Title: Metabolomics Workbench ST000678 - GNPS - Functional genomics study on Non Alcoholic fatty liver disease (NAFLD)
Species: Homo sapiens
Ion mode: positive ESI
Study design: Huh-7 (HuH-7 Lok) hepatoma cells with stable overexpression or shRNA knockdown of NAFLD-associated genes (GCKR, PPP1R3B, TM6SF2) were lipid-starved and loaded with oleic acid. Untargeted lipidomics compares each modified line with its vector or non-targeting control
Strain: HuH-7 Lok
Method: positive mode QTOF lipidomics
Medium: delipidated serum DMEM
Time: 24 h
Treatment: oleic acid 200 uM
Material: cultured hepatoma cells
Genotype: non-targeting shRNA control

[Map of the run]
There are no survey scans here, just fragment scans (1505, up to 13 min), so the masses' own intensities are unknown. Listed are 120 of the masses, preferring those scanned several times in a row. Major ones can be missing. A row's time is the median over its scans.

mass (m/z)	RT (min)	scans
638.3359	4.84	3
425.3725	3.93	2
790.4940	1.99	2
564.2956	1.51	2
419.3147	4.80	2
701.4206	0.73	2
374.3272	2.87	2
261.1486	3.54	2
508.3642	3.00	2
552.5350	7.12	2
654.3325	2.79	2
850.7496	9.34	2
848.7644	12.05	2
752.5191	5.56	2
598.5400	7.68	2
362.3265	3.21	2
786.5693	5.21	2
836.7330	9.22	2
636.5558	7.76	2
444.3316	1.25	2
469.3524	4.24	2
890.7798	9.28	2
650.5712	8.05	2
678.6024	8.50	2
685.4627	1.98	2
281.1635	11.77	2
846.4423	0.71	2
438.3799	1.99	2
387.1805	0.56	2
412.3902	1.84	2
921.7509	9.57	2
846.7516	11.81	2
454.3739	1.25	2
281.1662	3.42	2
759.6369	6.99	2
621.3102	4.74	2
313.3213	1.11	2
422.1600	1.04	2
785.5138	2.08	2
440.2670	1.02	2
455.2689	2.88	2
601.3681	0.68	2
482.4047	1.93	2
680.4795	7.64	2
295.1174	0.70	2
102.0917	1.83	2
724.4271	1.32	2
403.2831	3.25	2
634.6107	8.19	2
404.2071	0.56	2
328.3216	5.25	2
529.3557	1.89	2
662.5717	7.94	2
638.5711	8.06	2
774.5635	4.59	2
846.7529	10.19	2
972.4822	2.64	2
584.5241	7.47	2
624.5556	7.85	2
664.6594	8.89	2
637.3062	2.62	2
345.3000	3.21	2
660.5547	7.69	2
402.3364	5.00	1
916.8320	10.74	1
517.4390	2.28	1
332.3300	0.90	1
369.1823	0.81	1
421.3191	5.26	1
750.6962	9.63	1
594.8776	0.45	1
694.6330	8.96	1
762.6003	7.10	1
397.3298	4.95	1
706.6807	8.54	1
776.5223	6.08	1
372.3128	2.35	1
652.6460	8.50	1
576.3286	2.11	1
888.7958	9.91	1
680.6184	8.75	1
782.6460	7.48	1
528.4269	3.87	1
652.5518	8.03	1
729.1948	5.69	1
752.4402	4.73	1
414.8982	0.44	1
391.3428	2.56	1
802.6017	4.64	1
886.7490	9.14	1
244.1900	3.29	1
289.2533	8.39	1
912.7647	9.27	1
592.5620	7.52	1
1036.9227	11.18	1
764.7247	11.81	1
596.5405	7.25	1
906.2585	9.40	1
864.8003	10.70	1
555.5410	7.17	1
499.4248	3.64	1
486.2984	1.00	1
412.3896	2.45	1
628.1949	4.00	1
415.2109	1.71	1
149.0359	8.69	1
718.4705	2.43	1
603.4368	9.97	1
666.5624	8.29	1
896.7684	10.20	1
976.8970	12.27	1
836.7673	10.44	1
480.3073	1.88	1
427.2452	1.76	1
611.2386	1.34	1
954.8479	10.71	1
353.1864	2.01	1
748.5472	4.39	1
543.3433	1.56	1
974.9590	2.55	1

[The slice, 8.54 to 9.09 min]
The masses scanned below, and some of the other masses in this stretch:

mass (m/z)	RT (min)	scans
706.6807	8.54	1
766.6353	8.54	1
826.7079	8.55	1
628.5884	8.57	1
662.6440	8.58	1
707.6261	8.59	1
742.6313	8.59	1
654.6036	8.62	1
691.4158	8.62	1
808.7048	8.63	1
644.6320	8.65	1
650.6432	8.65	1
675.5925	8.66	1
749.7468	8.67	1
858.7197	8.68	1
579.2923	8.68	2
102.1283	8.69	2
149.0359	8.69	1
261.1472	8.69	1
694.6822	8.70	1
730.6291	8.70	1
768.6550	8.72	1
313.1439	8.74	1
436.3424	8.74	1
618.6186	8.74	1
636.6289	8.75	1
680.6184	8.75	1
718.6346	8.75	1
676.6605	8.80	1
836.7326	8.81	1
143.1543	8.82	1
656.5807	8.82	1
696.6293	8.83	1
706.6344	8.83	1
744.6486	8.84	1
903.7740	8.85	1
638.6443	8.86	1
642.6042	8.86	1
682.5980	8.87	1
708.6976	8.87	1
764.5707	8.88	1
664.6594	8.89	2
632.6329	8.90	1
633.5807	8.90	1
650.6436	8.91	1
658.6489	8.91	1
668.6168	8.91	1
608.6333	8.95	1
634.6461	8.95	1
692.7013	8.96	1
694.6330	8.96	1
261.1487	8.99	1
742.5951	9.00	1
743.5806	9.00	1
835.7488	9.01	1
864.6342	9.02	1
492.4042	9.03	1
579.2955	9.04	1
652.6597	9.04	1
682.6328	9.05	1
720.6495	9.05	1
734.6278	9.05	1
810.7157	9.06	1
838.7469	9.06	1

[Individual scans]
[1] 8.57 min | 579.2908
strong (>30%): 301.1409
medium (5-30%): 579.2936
Best ion formula, uncertain: C32H44NaO8+. This scan alone may not settle the call. Confidence 0.85.
Fragment ions: 579.2936: C32H44NaO8+ precursor | 301.1409: C16H22NaO4+

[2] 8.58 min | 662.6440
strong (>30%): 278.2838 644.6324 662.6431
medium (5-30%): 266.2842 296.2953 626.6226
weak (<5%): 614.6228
A weak lead: Cer 43:2;O2, C43H83NO3, [M+H]+. Confidence 0.59.
Fragment ions: 662.6431: C43H84NO3+ precursor | 644.6324: C43H82NO2+ (H2O lost) | 626.6226: C43H80NO+ (2 H2O lost) | 296.2953: C19H38NO+ | 278.2838: C19H36N+ | 266.2842: C18H36N+

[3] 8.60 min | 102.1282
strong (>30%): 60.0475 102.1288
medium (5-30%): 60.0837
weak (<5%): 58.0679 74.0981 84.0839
Best ion formula, uncertain: C6H16N+.

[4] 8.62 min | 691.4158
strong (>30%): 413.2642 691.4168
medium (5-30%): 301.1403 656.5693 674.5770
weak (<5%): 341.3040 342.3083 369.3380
Likely formula C40H60O8 ([M+Na]+, ion C40H60NaO8+). Confidence 0.72.
Fragment ions: 691.4168: C40H60NaO8+ precursor | 413.2642: C24H38NaO4+ | 341.3040: C21H41O3+ | 301.1403: C16H22NaO4+

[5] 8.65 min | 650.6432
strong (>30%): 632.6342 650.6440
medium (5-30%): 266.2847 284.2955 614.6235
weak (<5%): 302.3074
A weak lead: Cer 42:1;O2, C42H83NO3, [M+H]+. Confidence 0.67.
Fragment ions: 650.6440: C42H84NO3+ precursor | 632.6342: C42H82NO2+ (H2O lost) | 614.6235: C42H80NO+ (2 H2O lost) | 284.2955: C18H38NO+ | 266.2847: C18H36N+

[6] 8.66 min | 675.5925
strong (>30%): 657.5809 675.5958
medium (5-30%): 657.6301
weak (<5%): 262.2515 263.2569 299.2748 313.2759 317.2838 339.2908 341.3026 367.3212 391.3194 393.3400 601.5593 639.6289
Best ion formula, uncertain: C43H79O5+.
Fragment ions: 675.5958: C43H79O5+ precursor | 657.5809: C43H77O4+ (H2O lost) | 601.5593: C40H73O3+ (C3H6O2 lost) | 391.3194: C25H43O3+ | 367.3212: C23H43O3+ | 317.2838: C22H37O+ | 313.2759: C19H37O3+

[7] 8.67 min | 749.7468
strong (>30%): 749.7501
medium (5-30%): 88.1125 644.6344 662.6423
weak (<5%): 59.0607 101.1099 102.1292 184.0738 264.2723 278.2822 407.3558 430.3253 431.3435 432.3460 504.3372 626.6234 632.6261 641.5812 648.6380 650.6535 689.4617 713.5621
Fragments with one fitting formula: 88.1125 C5H14N+. Ranked ion formulas (unconfirmed): C48H97N2O3+ 0.09. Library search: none.

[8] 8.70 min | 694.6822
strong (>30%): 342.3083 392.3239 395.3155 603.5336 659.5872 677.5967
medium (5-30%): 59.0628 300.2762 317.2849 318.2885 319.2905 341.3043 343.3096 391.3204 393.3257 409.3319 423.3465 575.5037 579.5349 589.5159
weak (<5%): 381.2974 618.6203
Reads as inorganic or metal-containing ion. This scan alone may not settle the call. Confidence 0.77.

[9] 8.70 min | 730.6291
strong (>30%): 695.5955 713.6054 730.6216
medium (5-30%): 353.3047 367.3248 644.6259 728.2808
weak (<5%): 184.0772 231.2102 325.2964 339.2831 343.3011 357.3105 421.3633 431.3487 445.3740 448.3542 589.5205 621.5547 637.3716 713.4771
Losses from the precursor: NH3 to 713.6054, H2O + NH3 to 695.5955. No confident formula. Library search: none.

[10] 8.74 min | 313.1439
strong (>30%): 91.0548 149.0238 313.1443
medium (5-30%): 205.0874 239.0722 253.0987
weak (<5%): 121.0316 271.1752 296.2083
Likely Benzyl butyl phthalate, CCCCOC(=O)c1ccccc1C(=O)OCc1ccccc1 or a close isomer (C19H20O4, [M+H]+). Confidence 0.81.
Fragment ions: 313.1443: C19H21O4+ precursor | 205.0874: C12H13O3+ (C7H8O lost) | 149.0238: C8H5O3+ (C11H16O lost) | 91.0548: C7H7+
Chance of each structure for C19H20O4 [M+H]+: Benzyl butyl phthalate, CCCCOC(=O)c1ccccc1C(=O)OCc1ccccc1 0.45 | something else 0.55

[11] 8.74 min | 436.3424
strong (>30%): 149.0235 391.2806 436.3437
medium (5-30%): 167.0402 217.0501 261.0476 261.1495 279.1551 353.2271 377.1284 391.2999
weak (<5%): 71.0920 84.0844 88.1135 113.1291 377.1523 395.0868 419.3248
Ion formula C26H46NO4+; adduct and structure open. This scan alone may not settle the call.

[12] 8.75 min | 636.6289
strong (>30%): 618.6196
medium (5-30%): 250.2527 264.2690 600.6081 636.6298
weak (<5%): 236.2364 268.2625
A weak lead: Cer 41:1;O2, C41H81NO3, [M+H]+. Confidence 0.54.
Fragment ions: 636.6298: C41H82NO3+ precursor | 618.6196: C41H80NO2+ (H2O lost) | 600.6081: C41H78NO+ (2 H2O lost) | 264.2690: C18H34N+ | 250.2527: C17H32N+

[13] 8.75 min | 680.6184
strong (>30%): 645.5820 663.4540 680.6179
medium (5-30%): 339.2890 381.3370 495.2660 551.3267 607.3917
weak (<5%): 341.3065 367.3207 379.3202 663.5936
Best ion formula, uncertain: C42H82NO5+.

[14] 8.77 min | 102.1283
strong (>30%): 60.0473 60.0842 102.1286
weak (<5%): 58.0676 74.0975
Best ion formula, uncertain: C6H16N+.

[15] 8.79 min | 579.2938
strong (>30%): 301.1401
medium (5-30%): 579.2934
Ion formula C32H44NaO8+; adduct and structure open. This scan alone may not settle the call. Confidence 0.96.
Fragment ions: 579.2934: C32H44NaO8+ precursor | 301.1401: C16H22NaO4+

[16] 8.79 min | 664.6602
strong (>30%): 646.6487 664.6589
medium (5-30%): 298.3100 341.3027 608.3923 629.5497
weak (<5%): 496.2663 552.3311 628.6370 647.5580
A weak lead: Cer 43:1;O2, C43H85NO3, [M+H]+. Confidence 0.58.
Fragment ions: 664.6589: C43H86NO3+ precursor | 646.6487: C43H84NO2+ (H2O lost) | 628.6370: C43H82NO+ (2 H2O lost) | 341.3027: C21H41O3+ | 298.3100: C19H40NO+

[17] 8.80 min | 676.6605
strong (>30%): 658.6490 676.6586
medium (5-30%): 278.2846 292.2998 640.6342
A weak lead: Cer 44:2;O2, C44H85NO3, [M+H]+. Confidence 0.98.
Fragment ions: 676.6586: C44H86NO3+ precursor | 658.6490: C44H84NO2+ (H2O lost) | 292.2998: C20H38N+ | 278.2846: C19H36N+

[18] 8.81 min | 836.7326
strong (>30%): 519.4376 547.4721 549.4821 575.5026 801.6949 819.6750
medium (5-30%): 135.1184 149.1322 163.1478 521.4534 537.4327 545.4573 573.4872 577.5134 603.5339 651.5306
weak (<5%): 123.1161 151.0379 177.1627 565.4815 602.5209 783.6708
Likely formula C51H94O7 ([M+NH4]+, ion C51H98NO7+). Confidence 0.89. Class: Glycerolipids.
Fragment ions: 801.6949: C51H93O6+ (H2O + NH3 lost) | 603.5339: C39H71O4+ | 575.5026: C37H67O4+ | 565.4815: C35H65O5+ | 547.4721: C35H63O4+ | 521.4534: C33H61O4+ | 519.4376: C33H59O4+ | 177.1627: C13H21+ | 163.1478: C12H19+ | 151.0379: C8H7O3+ | 149.1322: C11H17+ | 123.1161: C9H15+

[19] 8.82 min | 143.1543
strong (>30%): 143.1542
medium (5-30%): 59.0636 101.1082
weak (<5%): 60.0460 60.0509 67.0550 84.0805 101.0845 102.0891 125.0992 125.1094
Likely formula C8H18N2 ([M+H]+, ion C8H19N2+). Confidence 0.87. Class: Organonitrogen compounds.
Fragment ions: 143.1542: C8H19N2+ precursor | 101.1082: C5H13N2+ (C3H6 lost) | 84.0805: C5H10N+ (C3H9N lost)
Chance of each structure for C8H18N2 [M+H]+: N,N'-di(propan-2-yl)ethene-1,2-diamine, CC(C)NC=CNC(C)C 0.06 | N,N'-di(propan-2-yl)ethanimidamide, CC(=NC(C)C)NC(C)C 0.06 | something else 0.88

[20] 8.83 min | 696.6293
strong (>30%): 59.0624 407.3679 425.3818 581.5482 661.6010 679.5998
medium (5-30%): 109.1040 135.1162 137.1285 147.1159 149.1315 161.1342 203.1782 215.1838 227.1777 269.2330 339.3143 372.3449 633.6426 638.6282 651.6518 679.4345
Ion formula C46H82NO3+; adduct and structure open. This scan alone may not settle the call.

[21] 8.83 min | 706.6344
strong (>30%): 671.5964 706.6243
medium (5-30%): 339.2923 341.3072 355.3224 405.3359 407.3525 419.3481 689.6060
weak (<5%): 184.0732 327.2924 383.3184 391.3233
Best ion formula, uncertain: C44H84NO5+.
Fragment ions: 689.6060: C44H81O5+ (NH3 lost) | 671.5964: C44H79O4+ (H2O + NH3 lost) | 407.3525: C26H47O3+ | 405.3359: C26H45O3+ | 391.3233: C25H43O3+ | 355.3224: C22H43O3+

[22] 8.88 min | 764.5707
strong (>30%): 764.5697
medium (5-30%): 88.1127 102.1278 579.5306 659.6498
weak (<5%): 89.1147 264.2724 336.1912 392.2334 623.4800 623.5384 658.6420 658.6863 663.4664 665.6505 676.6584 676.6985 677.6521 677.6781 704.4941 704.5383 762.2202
Fragments with one fitting formula: 102.1278 C6H16N+, 88.1127 C5H14N+. No confident formula. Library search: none.

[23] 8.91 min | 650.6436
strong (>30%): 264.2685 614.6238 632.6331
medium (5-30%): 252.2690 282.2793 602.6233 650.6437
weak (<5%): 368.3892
The fragments point to ceramide: Cer 18:1;O2/24:0, C42H83NO3, [M+H]+. Double-bond positions are not determined.
Fragment ions: 650.6437: C42H84NO3+ precursor | 632.6331: C42H82NO2+ (H2O lost) | 614.6238: C42H80NO+ (2 H2O lost) | 602.6233: C41H80NO+ (CH4O2 lost) | 368.3892: C24H50NO+ | 282.2793: C18H36NO+ | 264.2685: C18H34N+ | 252.2690: C17H34N+

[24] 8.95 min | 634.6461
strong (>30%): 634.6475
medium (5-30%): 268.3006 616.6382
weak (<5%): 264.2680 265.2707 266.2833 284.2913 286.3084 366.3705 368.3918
Ion formula C42H84NO2+; adduct and structure open. Confidence 1.00.
Fragment ions: 634.6475: C42H84NO2+ precursor | 616.6382: C42H82NO+ (H2O lost) | 268.3006: C18H38N+ | 266.2833: C18H36N+ | 264.2680: C18H34N+

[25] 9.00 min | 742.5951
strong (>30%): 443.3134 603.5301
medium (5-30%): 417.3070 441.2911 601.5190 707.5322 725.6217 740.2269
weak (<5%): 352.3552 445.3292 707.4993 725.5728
Likely formula C46H76O6 ([M+NH4]+, ion C46H80NO6+). Confidence 0.75.
Fragment ions: 725.5728: C46H77O6+ (NH3 lost) | 601.5190: C39H69O4+ (C7H11NO2 lost) | 443.3134: C28H43O4+ | 352.3552: C23H46NO+
Chance of each structure for C46H76O6 [M+NH4]+: 1,3-bis[[(Z)-octadec-9-enoyl]oxy]propan-2-yl benzoate, CCCCCCCCC=CCCCCCCCC(=O)OCC(COC(=O)CCCCCCCC=CCCCCCCCC)OC(=O)c1ccccc1 0.14 | CCCCCCCCC=CCCCCCCCC(=O)OCC(COC(=O)c1ccccc1)OC(=O)CCCCCCCC=CCCCCCCCC (in silico) 0.13 | CCCCCCCCC=CCCCCCCCC(=O)OCC(COc1ccc(C=O)cc1)OC(=O)CCCCCCCC=CCCCCCCCC 0.05 | something else 0.68

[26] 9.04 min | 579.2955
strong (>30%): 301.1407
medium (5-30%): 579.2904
Best ion formula, uncertain: C32H44NaO8+. This scan alone may not settle the call. Confidence 0.73.
Fragment ions: 579.2904: C32H44NaO8+ precursor | 301.1407: C16H22NaO4+

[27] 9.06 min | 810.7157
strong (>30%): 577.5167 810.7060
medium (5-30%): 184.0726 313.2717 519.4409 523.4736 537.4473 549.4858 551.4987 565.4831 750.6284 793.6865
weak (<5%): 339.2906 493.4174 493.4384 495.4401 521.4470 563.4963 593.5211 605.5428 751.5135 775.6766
No confident formula. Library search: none. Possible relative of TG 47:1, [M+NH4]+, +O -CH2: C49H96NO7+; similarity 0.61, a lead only.

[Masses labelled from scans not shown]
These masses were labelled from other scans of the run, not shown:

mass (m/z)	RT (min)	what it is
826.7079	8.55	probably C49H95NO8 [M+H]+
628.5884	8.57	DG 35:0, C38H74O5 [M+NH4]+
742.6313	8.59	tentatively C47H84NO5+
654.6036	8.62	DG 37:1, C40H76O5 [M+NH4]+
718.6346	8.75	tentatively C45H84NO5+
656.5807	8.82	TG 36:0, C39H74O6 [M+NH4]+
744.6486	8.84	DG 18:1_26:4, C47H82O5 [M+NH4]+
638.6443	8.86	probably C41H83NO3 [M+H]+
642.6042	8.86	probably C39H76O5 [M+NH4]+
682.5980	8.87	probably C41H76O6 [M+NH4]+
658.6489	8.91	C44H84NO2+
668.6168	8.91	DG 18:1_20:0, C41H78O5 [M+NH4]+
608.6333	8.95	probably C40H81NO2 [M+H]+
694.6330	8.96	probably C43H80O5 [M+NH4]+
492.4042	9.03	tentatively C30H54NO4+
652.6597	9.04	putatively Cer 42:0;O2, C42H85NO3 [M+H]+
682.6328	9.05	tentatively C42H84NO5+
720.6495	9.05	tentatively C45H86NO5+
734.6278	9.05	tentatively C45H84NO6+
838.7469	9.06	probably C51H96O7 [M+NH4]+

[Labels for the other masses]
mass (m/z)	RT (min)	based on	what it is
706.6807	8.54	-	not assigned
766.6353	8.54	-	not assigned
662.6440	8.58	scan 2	tentatively Cer 43:2;O2, C43H83NO3 [M+H]+
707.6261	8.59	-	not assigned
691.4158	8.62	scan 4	probably C40H60O8 [M+Na]+
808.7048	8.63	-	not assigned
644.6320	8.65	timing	probably [M+H-H2O]+ of the molecule that gives 662.6440 (tentatively Cer 43:2;O2)
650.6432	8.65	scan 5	tentatively Cer 42:1;O2, C42H83NO3 [M+H]+
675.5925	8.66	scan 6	tentatively C43H79O5+
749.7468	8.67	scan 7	not assigned
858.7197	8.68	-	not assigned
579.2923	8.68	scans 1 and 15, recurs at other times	tentatively C32H44NaO8+ (perhaps background, or a peak's tail)
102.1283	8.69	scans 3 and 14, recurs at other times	tentatively C6H16N+ (perhaps background, or a peak's tail)
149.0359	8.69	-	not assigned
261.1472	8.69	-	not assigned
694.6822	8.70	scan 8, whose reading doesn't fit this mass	not assigned
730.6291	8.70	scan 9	not assigned
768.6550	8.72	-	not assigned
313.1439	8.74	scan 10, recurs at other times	likely Benzyl butyl phthalate or an isomer, C19H20O4 [M+H]+, usually a lab contaminant (perhaps background, or a peak's tail)
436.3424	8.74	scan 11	probably C26H46NO4+
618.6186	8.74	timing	probably [M+H-H2O]+ of the molecule that gives 636.6289 (tentatively Cer 41:1;O2)
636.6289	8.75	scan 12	tentatively Cer 41:1;O2, C41H81NO3 [M+H]+
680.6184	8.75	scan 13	tentatively C42H82NO5+
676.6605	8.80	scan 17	tentatively Cer 44:2;O2, C44H85NO3 [M+H]+
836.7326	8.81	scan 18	probably C51H94O7 [M+NH4]+
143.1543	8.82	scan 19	probably C8H18N2 [M+H]+
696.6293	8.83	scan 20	probably C46H82NO3+
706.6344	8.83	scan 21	tentatively C44H84NO5+
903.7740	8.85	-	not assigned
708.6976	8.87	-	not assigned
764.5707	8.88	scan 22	not assigned
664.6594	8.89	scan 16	tentatively Cer 43:1;O2, C43H85NO3 [M+H]+
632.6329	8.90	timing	probably [M+H-H2O]+ of the molecule that gives 650.6436 (Cer 18:1;O2/24:0)
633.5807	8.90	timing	probably [M+H-H2O]+ of the molecule that gives 668.6168 (DG 18:1_20:0)
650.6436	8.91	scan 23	Cer 18:1;O2/24:0, C42H83NO3 [M+H]+
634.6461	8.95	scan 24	C42H84NO2+
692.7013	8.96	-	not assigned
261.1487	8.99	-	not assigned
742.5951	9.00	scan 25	probably C46H76O6 [M+NH4]+
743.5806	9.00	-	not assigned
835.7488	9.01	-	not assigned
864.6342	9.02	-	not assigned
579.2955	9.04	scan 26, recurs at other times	tentatively C32H44NaO8+ (perhaps background, or a peak's tail)
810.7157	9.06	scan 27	not assigned

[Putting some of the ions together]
- At 8.58 min, 2 masses probably come from one molecule, tentatively Cer 43:2;O2 (C43H83NO3): 662.6440 [M+H]+ and 644.6320 [M+H-H2O]+.
- At 8.75 min, 2 masses probably come from one molecule, tentatively Cer 41:1;O2 (C41H81NO3): 636.6289 [M+H]+ and 618.6186 [M+H-H2O]+.
- At 8.91 min, 2 masses probably come from one molecule, Cer 18:1;O2/24:0 (C42H83NO3): 650.6436 [M+H]+ and 632.6329 [M+H-H2O]+.
- At 8.91 min, 2 masses probably come from one molecule, DG 18:1_20:0 (C41H78O5): 668.6168 [M+NH4]+ and 633.5807 [M+H-H2O]+.